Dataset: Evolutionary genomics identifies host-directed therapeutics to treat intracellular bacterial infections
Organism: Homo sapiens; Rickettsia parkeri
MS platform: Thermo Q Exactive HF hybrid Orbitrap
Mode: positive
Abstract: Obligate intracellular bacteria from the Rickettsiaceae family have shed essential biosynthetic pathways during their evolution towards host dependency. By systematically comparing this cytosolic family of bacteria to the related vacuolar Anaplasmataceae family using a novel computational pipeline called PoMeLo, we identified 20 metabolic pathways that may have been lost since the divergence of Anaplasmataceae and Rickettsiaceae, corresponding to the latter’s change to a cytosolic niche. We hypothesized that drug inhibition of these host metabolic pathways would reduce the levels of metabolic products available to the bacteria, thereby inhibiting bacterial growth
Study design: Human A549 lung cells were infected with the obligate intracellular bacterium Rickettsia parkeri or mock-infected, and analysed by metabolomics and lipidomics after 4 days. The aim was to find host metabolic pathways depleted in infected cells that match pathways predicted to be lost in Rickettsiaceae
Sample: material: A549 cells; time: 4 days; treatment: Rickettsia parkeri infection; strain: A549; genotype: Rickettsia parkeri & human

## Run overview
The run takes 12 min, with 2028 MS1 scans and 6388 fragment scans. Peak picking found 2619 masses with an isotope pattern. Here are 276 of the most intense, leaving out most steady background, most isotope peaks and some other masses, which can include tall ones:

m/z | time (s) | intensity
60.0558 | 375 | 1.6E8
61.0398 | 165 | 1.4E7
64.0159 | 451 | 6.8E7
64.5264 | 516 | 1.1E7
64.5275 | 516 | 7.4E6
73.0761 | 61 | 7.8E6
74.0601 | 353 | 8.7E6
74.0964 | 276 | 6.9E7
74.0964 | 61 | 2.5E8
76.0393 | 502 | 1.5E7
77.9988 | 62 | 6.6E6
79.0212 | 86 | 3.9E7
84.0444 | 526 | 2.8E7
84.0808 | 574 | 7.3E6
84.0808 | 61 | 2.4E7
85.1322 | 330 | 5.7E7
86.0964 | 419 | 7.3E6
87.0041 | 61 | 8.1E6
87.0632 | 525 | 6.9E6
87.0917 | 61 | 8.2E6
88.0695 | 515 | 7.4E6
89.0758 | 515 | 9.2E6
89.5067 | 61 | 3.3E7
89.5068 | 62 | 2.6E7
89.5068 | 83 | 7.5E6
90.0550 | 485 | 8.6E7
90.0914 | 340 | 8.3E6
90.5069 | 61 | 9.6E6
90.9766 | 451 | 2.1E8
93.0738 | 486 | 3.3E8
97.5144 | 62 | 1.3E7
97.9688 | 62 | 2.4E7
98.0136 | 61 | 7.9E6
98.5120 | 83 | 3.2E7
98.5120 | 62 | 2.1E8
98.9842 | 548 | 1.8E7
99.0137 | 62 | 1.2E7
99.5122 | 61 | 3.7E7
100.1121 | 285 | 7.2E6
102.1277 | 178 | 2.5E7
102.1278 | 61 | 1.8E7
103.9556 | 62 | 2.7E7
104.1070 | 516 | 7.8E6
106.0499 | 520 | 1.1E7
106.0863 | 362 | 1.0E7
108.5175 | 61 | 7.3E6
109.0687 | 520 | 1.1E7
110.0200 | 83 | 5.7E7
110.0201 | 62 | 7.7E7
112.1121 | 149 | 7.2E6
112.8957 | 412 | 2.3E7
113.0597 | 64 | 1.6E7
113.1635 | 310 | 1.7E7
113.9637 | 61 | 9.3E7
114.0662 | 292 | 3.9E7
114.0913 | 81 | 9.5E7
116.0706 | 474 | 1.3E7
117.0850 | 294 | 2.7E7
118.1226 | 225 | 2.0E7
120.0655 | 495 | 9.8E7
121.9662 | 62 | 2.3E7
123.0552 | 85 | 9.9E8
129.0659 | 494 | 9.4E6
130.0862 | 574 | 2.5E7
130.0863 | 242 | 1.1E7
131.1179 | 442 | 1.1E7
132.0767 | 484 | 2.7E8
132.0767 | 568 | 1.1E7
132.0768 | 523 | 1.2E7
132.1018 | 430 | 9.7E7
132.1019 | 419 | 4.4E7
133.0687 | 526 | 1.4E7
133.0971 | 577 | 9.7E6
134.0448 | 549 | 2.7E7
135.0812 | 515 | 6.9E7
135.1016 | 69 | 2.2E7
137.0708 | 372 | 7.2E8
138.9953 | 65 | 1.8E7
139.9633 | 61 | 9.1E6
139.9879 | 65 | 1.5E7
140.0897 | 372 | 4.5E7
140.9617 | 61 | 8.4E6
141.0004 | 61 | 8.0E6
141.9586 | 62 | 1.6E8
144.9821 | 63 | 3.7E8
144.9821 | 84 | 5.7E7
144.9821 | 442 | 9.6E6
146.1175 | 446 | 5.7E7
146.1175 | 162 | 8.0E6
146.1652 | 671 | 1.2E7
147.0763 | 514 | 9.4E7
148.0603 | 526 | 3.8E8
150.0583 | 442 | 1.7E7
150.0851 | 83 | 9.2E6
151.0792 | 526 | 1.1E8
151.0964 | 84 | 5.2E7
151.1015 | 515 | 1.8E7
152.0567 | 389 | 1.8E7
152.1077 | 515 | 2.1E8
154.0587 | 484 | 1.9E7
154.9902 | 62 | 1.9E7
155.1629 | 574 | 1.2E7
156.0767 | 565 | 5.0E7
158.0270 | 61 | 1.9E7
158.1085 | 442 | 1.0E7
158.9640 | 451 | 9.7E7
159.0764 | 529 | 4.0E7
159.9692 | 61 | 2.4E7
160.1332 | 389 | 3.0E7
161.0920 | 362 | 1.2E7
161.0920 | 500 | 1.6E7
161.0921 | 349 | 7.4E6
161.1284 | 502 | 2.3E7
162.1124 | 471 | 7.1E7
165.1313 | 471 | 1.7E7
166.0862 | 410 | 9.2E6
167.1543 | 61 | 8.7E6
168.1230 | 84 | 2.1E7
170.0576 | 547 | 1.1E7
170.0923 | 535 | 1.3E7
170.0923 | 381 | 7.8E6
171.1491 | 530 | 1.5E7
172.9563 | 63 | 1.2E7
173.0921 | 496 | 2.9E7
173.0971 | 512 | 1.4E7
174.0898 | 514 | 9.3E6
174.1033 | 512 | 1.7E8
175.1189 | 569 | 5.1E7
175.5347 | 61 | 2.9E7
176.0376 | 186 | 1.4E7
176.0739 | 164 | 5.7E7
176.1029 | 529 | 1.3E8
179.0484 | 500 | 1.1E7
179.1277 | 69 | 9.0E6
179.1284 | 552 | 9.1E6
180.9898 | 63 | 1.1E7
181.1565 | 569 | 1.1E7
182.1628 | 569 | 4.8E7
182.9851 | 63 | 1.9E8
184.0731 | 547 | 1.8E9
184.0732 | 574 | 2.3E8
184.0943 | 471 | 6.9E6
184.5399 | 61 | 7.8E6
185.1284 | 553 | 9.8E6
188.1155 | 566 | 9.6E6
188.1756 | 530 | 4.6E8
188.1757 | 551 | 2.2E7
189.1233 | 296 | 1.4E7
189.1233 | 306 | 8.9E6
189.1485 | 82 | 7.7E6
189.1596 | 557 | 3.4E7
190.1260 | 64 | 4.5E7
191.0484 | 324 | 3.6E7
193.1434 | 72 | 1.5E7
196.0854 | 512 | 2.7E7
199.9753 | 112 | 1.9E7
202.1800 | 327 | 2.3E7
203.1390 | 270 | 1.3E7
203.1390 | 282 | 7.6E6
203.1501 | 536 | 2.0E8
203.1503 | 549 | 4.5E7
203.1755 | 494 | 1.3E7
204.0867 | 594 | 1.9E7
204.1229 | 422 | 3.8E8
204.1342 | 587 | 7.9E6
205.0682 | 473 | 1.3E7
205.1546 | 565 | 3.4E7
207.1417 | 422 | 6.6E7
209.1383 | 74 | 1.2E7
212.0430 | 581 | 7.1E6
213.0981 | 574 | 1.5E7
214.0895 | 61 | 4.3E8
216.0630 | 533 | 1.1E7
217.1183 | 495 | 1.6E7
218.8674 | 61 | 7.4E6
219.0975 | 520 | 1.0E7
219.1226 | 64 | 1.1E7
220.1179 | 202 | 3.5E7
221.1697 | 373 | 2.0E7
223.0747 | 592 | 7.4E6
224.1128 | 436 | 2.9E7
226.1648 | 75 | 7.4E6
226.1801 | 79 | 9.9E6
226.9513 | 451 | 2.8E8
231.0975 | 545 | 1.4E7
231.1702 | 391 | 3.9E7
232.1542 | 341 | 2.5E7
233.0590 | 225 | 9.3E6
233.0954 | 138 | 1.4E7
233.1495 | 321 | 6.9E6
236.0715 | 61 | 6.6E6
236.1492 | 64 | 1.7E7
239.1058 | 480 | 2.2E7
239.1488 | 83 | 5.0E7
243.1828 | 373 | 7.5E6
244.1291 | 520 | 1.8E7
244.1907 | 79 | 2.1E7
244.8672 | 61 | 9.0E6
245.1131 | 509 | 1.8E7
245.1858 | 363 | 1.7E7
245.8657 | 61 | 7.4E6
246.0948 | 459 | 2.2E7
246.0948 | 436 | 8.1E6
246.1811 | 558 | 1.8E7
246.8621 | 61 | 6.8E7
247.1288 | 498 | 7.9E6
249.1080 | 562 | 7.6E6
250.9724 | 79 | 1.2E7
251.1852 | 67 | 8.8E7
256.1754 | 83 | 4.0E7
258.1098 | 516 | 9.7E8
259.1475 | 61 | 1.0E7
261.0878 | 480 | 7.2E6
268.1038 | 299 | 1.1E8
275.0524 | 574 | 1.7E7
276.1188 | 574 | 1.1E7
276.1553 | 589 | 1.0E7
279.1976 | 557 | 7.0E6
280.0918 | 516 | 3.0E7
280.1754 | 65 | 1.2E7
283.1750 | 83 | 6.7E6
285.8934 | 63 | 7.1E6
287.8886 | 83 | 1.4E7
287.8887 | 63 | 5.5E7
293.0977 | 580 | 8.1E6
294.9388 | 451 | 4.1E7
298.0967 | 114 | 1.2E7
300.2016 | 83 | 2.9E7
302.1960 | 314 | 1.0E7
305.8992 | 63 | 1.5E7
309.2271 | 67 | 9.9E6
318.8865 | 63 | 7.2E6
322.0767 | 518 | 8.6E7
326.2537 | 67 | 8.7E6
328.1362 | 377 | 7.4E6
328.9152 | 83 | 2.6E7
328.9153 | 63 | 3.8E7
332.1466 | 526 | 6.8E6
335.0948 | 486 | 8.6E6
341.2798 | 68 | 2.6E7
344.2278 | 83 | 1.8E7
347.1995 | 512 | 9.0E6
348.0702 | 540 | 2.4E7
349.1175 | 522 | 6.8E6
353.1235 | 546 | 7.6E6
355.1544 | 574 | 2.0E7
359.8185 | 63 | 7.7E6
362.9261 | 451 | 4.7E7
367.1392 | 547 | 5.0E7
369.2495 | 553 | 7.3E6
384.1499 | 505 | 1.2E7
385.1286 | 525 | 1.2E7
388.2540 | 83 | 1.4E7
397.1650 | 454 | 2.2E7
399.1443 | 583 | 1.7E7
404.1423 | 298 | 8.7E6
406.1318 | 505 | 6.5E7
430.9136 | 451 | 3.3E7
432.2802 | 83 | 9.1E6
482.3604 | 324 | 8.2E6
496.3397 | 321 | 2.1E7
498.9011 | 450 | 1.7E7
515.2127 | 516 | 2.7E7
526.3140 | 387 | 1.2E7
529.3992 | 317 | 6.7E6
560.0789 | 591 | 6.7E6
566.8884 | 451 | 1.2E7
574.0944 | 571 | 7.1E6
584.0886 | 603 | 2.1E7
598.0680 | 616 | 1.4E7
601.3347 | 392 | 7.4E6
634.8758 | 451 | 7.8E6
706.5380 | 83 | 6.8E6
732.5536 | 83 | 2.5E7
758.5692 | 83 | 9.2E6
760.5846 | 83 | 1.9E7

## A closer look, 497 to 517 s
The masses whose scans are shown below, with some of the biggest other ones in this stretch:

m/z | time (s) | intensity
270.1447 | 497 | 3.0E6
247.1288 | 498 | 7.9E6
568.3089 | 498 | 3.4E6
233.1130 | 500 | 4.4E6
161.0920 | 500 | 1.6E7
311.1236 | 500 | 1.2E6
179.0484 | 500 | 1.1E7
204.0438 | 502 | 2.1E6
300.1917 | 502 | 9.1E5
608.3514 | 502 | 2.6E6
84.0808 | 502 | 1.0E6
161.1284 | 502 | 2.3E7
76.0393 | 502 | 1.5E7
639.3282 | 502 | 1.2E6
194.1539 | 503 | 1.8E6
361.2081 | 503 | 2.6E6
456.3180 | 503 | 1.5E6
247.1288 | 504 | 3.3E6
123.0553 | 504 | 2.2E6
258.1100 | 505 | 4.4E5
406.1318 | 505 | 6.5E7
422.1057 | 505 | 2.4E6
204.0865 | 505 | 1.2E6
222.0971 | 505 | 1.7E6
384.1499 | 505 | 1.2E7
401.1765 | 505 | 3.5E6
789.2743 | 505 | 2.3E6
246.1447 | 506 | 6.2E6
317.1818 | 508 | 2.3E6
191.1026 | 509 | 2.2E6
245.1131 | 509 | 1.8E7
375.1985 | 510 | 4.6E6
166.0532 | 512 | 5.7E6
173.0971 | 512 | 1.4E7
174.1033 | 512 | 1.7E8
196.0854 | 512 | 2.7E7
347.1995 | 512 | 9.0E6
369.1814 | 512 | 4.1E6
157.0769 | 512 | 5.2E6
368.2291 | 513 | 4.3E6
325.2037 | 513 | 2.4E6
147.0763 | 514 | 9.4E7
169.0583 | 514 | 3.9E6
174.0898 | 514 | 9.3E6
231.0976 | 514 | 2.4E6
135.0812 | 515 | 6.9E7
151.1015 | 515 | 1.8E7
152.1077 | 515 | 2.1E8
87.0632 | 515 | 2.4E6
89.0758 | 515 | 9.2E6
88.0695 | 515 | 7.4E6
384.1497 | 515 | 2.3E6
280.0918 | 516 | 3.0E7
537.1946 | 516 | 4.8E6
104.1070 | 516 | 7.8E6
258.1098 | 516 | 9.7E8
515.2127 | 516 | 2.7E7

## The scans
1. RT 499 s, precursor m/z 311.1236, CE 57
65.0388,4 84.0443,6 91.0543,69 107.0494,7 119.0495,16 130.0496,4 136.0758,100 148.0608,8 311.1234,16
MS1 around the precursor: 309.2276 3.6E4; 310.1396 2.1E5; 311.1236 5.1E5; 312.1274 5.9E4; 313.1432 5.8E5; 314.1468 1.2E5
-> Assigned product ions: 148.0608 C5H10NO4+, 136.0758 C8H10NO+, 119.0495 C8H7O+, 107.0494 C7H7O+, 91.0543 C7H7+, 84.0443 C4H6NO+. [M+H]+ of C14H18N2O6; probably tyrosylglutamic acid, NC(Cc1ccc(O)cc1)C(=O)NC(CCC(=O)O)C(=O)O or a near isomer. Estimated probability 0.76. Likely class: Carboxylic acids and derivatives.

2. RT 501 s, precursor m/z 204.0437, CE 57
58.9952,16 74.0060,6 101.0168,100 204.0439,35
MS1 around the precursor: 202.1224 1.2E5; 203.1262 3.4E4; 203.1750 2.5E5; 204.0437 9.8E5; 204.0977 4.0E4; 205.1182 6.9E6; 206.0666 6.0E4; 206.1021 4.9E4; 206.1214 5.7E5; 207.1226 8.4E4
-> Assigned product ions: 101.0168 C3H5N2S+, 58.9952 C2H3S+. Likely formula C6H9N3O3S ([M+H]+, ion C6H10N3O3S+). Estimated probability 0.99. Likely class: Carboxylic acids and derivatives.
Candidates for C6H9N3O3S [M+H]+, with the chance of each: 0.14 NC1=NC(C(=O)NCC(=O)O)CS1 (in silico); 0.86 not listed

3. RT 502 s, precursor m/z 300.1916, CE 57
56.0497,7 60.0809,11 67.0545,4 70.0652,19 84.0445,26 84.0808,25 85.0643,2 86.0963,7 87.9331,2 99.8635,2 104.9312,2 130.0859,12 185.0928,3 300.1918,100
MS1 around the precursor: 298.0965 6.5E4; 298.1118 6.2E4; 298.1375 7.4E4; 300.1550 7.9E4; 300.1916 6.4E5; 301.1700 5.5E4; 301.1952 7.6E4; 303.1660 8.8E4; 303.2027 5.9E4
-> Fragment formulas: 84.0808 C5H10N+, 84.0445 C4H6NO+. Ion formula probably C14H26N3O4+. Estimated probability 0.74.

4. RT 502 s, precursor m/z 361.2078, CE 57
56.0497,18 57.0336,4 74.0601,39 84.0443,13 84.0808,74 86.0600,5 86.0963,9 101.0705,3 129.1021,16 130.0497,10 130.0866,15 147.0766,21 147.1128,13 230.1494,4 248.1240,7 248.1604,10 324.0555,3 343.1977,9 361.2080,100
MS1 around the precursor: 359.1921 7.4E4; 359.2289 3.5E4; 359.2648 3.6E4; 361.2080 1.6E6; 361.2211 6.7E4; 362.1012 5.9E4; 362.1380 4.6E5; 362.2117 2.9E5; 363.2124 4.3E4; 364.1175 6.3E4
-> Assigned product ions: 147.0766 C5H11N2O3+, 84.0808 C5H10N+, 74.0601 C3H8NO+. Likely formula C15H28N4O6 ([M+H]+, ion C15H29N4O6+). Estimated probability 0.99. Likely class: Polypeptides.
Candidates for C15H28N4O6 [M+H]+, with the chance of each: 0.18 CC(=O)NC(C)C(=O)NC(C(=O)NC(CCCCN)C(=O)O)C(C)O (in silico); 0.82 not listed

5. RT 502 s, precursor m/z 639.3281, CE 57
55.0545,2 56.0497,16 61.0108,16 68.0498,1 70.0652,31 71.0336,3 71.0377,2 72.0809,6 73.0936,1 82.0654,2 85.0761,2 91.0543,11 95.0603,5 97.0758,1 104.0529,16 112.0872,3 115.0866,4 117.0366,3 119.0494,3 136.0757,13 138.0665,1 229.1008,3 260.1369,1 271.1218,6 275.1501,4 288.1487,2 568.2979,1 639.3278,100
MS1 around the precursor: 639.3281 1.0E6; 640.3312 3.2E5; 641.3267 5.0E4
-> Fragments with one fitting formula: 136.0757 C8H10NO+, 91.0543 C7H7+, 72.0809 C4H10N+, 70.0652 C4H8N+, 56.0497 C3H6N+. No confident formula. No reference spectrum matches.

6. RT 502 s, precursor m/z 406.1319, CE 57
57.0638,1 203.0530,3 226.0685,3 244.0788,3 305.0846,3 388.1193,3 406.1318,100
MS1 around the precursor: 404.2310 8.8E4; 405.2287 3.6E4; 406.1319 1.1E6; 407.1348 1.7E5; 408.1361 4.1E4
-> Level 2: Gal.beta.1-4GlcNAc | C14H25NO11 | [M+Na]+ | CC(=O)NC1C(O)OC(CO)C(OC2OC(CO)C(O)C(O)C2O)C1O Could also be Glycan Lacto-N-biose (CC(=O)NC1C(O)OC(CO)C(O)C1OC1OC(CO)C(O)C(O)C1O). Belongs to Organooxygen compounds.

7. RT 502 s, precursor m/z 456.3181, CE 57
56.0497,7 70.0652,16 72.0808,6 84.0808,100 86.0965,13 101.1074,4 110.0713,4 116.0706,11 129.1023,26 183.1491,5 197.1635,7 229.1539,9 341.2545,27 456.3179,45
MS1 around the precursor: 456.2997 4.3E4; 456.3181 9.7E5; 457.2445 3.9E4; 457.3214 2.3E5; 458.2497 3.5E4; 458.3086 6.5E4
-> Likely formula C22H41N5O5 ([M+H]+, ion C22H42N5O5+). Estimated probability 0.95.
Candidates for C22H41N5O5 [M+H]+, with the chance of each: 0.07 CC(C)CC(NC(=O)C(NC(=O)C(N)CCCCN)C(C)C)C(=O)N1CCCC1C(=O)O (in silico); 0.06 CCC(C)C(NC(=O)C(NC(=O)C(N)CCCCN)C(C)C)C(=O)N1CCCC1C(=O)O (in silico); 0.87 not listed

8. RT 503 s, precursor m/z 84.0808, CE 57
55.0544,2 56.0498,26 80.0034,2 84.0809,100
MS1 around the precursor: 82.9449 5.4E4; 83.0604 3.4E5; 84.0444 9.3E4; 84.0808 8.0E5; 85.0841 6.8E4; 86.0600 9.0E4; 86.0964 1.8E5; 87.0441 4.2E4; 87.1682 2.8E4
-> Assigned ions: 56.0498 C3H6N+, 55.0544 C4H7+. Ion formula C5H10N+; adduct and structure open. Possibly formed in the source. Estimated probability 1.00.

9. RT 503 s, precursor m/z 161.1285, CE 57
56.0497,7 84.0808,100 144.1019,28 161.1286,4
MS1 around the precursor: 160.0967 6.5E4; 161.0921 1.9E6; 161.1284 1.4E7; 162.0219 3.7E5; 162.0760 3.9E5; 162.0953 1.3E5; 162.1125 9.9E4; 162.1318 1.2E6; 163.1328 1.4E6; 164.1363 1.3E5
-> Peaks explained: 144.1019 C7H14NO2+, 84.0808 C5H10N+, 56.0497 C3H6N+. Ion formula C7H17N2O2+; adduct and structure open. Estimated probability 1.00. Likely class: Carboxylic acids and derivatives.

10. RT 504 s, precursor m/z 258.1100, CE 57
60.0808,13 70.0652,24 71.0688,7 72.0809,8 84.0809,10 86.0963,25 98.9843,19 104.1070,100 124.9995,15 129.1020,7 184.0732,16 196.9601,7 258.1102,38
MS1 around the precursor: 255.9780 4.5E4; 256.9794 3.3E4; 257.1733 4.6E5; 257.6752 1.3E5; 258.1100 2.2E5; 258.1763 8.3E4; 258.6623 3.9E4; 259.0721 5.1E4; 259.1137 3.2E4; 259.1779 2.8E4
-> Fragments: 104.1070 C5H14NO+, 86.0963 C5H12N+. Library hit: Glycero-3-phosphocholine; C8H20NO6P; [M+H]+; C(O)C(O)COP(=O)([O-])OCC[N+](C)(C)C. Belongs to Lipids and lipid-like molecules > Glycerophospholipids.

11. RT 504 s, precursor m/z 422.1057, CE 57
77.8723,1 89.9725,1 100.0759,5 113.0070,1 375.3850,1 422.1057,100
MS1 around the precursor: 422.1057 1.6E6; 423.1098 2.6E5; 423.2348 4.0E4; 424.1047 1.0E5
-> Comes out with scan 6, and the two masses fit one molecule, C14H25NO11, as [M+Na]+ there and [M+K]+ here. [M+K]+ of C14H25NO11: Gal.beta.1-4GlcNAc, CC(=O)NC1C(O)OC(CO)C(OC2OC(CO)C(O)C(O)C2O)C1O, or an isomer much like it. Estimated probability 0.93. Likely class: Organooxygen compounds. Another ion of the same compound would help confirm this.

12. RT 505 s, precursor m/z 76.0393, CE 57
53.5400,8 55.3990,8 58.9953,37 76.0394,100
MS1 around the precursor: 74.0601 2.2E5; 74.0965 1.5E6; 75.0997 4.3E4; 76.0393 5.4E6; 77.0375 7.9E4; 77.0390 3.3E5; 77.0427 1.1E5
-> Ion formula probably C2H6NO2+. This scan alone may not settle the call.

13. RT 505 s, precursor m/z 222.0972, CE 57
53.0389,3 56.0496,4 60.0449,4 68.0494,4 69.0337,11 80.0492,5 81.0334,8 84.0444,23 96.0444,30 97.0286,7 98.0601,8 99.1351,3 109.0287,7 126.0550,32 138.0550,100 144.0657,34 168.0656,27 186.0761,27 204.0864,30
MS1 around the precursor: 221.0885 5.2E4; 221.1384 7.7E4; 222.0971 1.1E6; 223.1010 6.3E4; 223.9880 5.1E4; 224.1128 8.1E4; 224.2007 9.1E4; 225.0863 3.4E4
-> Peaks explained: 144.0657 C6H10NO3+, 138.0550 C7H8NO2+, 126.0550 C6H8NO2+. [M+H]+, C8H15NO6, CC(=O)NC1C(O)OC(CO)C(O)C1O, N-acetylglucosamine [level 2] The spectrum does not separate it from N-Acetyl-D-Mannosamine (CC(O)=NC(C=O)C(O)C(O)C(O)CO). (Organooxygen compounds)

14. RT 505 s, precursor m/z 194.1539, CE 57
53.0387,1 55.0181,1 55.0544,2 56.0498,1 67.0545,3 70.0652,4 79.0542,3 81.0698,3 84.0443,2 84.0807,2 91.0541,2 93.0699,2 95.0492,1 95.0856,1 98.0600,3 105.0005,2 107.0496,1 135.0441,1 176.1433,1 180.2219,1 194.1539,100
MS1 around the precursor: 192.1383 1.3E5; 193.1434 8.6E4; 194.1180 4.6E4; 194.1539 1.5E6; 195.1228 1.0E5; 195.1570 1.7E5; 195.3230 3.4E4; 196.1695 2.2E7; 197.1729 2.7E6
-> Likely formula C12H19NO ([M+H]+, ion C12H20NO+). Estimated probability 0.85.
Candidates for C12H19NO [M+H]+, with the chance of each: 0.15 1-azatricyclo[7.3.1.05,13]tridecan-2-one, O=C1CCC2CCCC3CCCN1C32; 0.06 4-methyl-9-azatricyclo[7.3.0.03,5]dodecan-8-one, CC1C2CCC(=O)N3CCCC3CC12; 0.05 C=CCC1CCCC(=O)N2CCCC12; 0.74 not listed

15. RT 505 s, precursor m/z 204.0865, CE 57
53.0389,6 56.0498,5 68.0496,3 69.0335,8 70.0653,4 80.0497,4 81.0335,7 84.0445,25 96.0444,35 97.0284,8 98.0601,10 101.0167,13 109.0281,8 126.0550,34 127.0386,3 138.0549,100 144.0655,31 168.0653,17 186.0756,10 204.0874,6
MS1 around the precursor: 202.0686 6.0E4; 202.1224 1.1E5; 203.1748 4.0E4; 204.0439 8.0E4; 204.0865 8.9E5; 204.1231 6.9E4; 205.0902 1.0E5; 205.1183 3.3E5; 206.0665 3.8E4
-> Elutes with scan 13, and together they fit one molecule, C8H15NO6, as [M+H]+ there and [M+H-H2O]+ here. The ion is then C8H14NO5+.

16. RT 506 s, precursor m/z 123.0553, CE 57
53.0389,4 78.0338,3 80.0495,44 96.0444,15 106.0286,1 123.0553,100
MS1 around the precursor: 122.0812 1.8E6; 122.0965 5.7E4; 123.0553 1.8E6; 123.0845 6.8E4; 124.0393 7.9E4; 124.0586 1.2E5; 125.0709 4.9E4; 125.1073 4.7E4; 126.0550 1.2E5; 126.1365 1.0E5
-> The precursor loses CHN (hydrogen cyanide) to 96.0444, CHNO (isocyanic acid) to 80.0495, CH3NO (formamide (or NH3 + CO)) to 78.0338. [M+H]+, C6H6N2O, NC(=O)c1cccnc1, Nicotinamide [level 2] A positional isomer or stereoisomer could give the same spectrum. Compound class: Pyridines and derivatives.

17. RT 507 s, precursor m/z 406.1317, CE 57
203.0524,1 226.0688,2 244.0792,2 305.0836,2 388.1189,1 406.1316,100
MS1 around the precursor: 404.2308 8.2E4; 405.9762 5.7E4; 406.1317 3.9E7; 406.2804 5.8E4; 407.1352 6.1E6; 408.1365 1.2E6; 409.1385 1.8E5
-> The precursor loses C6H10O5 (an anhydrohexose) to 244.0792, C6H12O6 (a hexose) to 226.0688. Putatively Gal.beta.1-4GlcNAc (C14H25NO11, [M+Na]+): N(C(C)=O)C1C(O)OC(CO)C(OC2OC(CO)C(O)C(O)C2O)C1O The spectrum does not separate it from Glycan Lacto-N-biose (CC(=O)NC1C(O)OC(CO)C(O)C1OC1OC(CO)C(O)C(O)C1O). Class: Organooxygen compounds.

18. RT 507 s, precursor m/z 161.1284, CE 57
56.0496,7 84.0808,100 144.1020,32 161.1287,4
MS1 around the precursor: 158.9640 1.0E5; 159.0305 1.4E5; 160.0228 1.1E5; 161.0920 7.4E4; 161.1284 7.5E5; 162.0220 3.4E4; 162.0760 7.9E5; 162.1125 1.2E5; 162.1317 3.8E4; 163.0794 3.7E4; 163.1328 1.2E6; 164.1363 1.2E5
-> Assigned ions: 144.1020 C7H14NO2+, 84.0808 C5H10N+, 56.0496 C3H6N+. Ion formula C7H17N2O2+; adduct and structure open. Estimated probability 1.00. Likely class: Carboxylic acids and derivatives.

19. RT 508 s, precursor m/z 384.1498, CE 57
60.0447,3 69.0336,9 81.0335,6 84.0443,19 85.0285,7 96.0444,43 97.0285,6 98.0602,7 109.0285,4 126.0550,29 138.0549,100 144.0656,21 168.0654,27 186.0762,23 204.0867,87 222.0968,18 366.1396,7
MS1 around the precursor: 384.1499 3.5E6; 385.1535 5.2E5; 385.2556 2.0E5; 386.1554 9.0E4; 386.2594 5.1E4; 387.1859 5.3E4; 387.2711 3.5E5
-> Elutes with scan 6, and together they fit one molecule, C14H25NO11, as [M+Na]+ there and [M+H]+ here. Assigned ions: 204.0867 C8H14NO5+, 138.0549 C7H8NO2+, 96.0444 C5H6NO+. Gal.beta.1-4GlcNAc, C14H25NO11, [M+H]+, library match (level 2). SMILES C(O)C1OC(O)C(NC(C)=O)C(O)C1OC1OC(CO)C(O)C(O)C1O Stereochemistry is not determined. Belongs to Organic oxygen compounds / Organooxygen compounds.

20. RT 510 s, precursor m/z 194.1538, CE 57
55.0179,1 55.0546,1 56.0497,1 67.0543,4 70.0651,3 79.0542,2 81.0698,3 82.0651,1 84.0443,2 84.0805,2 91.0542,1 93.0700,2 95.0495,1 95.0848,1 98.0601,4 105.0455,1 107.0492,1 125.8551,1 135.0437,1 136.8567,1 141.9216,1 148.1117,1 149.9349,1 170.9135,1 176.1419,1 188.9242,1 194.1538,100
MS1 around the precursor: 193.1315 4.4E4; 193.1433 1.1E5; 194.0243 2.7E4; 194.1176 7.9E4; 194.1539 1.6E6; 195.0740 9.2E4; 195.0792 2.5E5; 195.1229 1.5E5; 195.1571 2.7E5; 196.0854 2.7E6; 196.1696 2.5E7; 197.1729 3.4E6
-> Assigned product ions: 98.0601 C5H8NO+, 70.0651 C4H8N+, 67.0543 C5H7+. Likely formula C12H19NO ([M+H]+, ion C12H20NO+). Estimated probability 0.83.
Candidates for C12H19NO [M+H]+, with the chance of each: 0.15 1-azatricyclo[7.3.1.05,13]tridecan-2-one, O=C1CCC2CCCC3CCCN1C32; 0.06 4-methyl-9-azatricyclo[7.3.0.03,5]dodecan-8-one, CC1C2CCC(=O)N3CCCC3CC12; 0.05 C=CCC1CCCC(=O)N2CCCC12; 0.74 not listed

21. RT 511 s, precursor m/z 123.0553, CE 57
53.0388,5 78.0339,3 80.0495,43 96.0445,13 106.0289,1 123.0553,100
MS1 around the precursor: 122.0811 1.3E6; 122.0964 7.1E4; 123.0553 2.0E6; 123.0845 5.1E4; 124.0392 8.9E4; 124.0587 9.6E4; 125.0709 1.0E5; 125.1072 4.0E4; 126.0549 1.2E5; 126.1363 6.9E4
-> Neutral losses: CHN (hydrogen cyanide) to 96.0445, CHNO (isocyanic acid) to 80.0495. C6H6N2O, seen as [M+H]+. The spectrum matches Nicotinamide, NC(=O)c1cccnc1 (MSI level 2). A positional isomer or stereoisomer could give the same spectrum. (Organoheterocyclic compounds / Pyridines and derivatives)

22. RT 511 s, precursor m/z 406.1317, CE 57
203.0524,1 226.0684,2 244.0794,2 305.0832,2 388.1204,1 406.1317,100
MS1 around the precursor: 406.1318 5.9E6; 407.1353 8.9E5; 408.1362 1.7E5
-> [M+Na]+, C14H25NO11, C1(CO)OC(O)C(NC(C)=O)C(O)C1OC1OC(CO)C(O)C(O)C1O, Gal.beta.1-4GlcNAc [level 2] The spectrum does not separate it from Glycan Lacto-N-biose (CC(=O)NC1C(O)OC(CO)C(O)C1OC1OC(CO)C(O)C(O)C1O). Class: Organic oxygen compounds > Organooxygen compounds.

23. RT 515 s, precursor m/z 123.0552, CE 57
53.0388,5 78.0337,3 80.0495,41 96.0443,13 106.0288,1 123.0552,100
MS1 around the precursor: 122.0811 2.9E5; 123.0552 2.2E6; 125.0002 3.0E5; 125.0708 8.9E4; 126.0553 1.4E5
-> Losses: H3N (ammonia) to 106.0288, CHN (hydrogen cyanide) to 96.0443, CHNO (isocyanic acid) to 80.0495. C6H6N2O, seen as [M+H]+. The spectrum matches Nicotinamide, NC(=O)c1cccnc1 (MSI level 2). Stereochemistry is not determined. Compound class: Pyridines and derivatives.

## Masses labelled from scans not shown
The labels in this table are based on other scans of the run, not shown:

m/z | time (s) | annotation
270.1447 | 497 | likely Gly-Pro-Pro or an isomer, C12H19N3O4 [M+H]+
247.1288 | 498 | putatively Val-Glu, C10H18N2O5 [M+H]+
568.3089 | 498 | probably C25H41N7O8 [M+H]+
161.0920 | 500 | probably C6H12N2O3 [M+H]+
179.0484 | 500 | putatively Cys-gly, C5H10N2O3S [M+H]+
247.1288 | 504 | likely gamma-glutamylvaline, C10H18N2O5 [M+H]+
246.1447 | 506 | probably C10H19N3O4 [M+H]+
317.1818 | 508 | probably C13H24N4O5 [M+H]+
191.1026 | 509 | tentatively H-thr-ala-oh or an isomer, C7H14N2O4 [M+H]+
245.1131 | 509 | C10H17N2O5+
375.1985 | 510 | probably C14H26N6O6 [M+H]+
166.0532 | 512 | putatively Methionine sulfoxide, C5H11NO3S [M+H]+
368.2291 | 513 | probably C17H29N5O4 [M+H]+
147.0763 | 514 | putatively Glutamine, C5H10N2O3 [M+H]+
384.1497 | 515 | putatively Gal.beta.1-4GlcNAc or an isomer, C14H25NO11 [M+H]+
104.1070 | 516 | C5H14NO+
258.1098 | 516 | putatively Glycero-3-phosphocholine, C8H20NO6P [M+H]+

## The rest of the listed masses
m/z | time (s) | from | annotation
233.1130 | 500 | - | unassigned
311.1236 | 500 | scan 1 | likely tyrosylglutamic acid or an isomer, C14H18N2O6 [M+H]+
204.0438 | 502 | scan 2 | probably C6H9N3O3S [M+H]+
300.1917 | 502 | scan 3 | tentatively C14H26N3O4+
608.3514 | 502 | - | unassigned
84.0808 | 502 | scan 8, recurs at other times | C5H10N+ (perhaps background, or a peak's tail)
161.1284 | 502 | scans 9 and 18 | C7H17N2O2+
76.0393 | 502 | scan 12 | tentatively C2H6NO2+
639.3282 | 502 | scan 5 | unassigned
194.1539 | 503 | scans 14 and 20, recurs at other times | probably C12H19NO [M+H]+ (perhaps background, or a peak's tail)
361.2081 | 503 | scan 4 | probably C15H28N4O6 [M+H]+
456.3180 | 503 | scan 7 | probably C22H41N5O5 [M+H]+
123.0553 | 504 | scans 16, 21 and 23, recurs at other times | putatively Nicotinamide, C6H6N2O [M+H]+ (perhaps background, or a peak's tail)
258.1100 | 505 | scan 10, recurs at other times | putatively Glycero-3-phosphocholine, C8H20NO6P [M+H]+ (perhaps background, or a peak's tail)
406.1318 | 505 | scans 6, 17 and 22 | putatively Gal.beta.1-4GlcNAc or an isomer, C14H25NO11 [M+Na]+
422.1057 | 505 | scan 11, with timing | probably [M+K]+ of the molecule that gives 406.1318 (putatively Gal.beta.1-4GlcNAc or an isomer)
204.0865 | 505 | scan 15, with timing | probably [M+H-H2O]+ of the molecule that gives 222.0971 (putatively N-acetylglucosamine or an isomer)
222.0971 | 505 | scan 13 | putatively N-acetylglucosamine or an isomer, C8H15NO6 [M+H]+
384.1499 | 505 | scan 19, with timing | probably [M+H]+ of the molecule that gives 406.1318 (putatively Gal.beta.1-4GlcNAc or an isomer)
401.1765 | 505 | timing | probably [M+NH4]+ of the molecule that gives 406.1318 (putatively Gal.beta.1-4GlcNAc or an isomer)
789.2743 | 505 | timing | probably [2M+Na]+ of the molecule that gives 406.1318 (putatively Gal.beta.1-4GlcNAc or an isomer)
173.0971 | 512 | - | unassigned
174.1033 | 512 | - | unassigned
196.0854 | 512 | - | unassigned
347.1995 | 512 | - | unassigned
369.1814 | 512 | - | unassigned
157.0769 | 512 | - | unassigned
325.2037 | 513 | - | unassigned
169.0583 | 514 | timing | probably [M+Na]+ of the molecule that gives 147.0763 (putatively Glutamine)
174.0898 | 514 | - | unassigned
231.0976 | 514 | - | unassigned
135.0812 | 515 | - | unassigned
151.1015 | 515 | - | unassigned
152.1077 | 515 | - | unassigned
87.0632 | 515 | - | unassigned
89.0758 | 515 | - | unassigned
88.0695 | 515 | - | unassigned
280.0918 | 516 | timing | probably [M+Na]+ of the molecule that gives 258.1098 (putatively Glycero-3-phosphocholine)
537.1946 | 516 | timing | probably [2M+Na]+ of the molecule that gives 258.1098 (putatively Glycero-3-phosphocholine)
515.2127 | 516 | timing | probably [2M+H]+ of the molecule that gives 258.1098 (putatively Glycero-3-phosphocholine)

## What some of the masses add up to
- At 505 s, 5 masses probably come from one molecule, putatively Gal.beta.1-4GlcNAc or an isomer (C14H25NO11): 406.1318 [M+Na]+, 384.1499 [M+H]+, 401.1765 [M+NH4]+, 422.1057 [M+K]+ and 789.2743 [2M+Na]+.
- At 505 s, 2 masses probably come from one molecule, putatively N-acetylglucosamine or an isomer (C8H15NO6): 222.0971 [M+H]+ and 204.0865 [M+H-H2O]+.
- At 514 s, 2 masses probably come from one molecule, putatively Glutamine (C5H10N2O3): 147.0763 [M+H]+ and 169.0583 [M+Na]+.
- At 516 s, 4 masses probably come from one molecule, putatively Glycero-3-phosphocholine (C8H20NO6P): 258.1098 [M+H]+, 280.0918 [M+Na]+, 515.2127 [2M+H]+ and 537.1946 [2M+Na]+.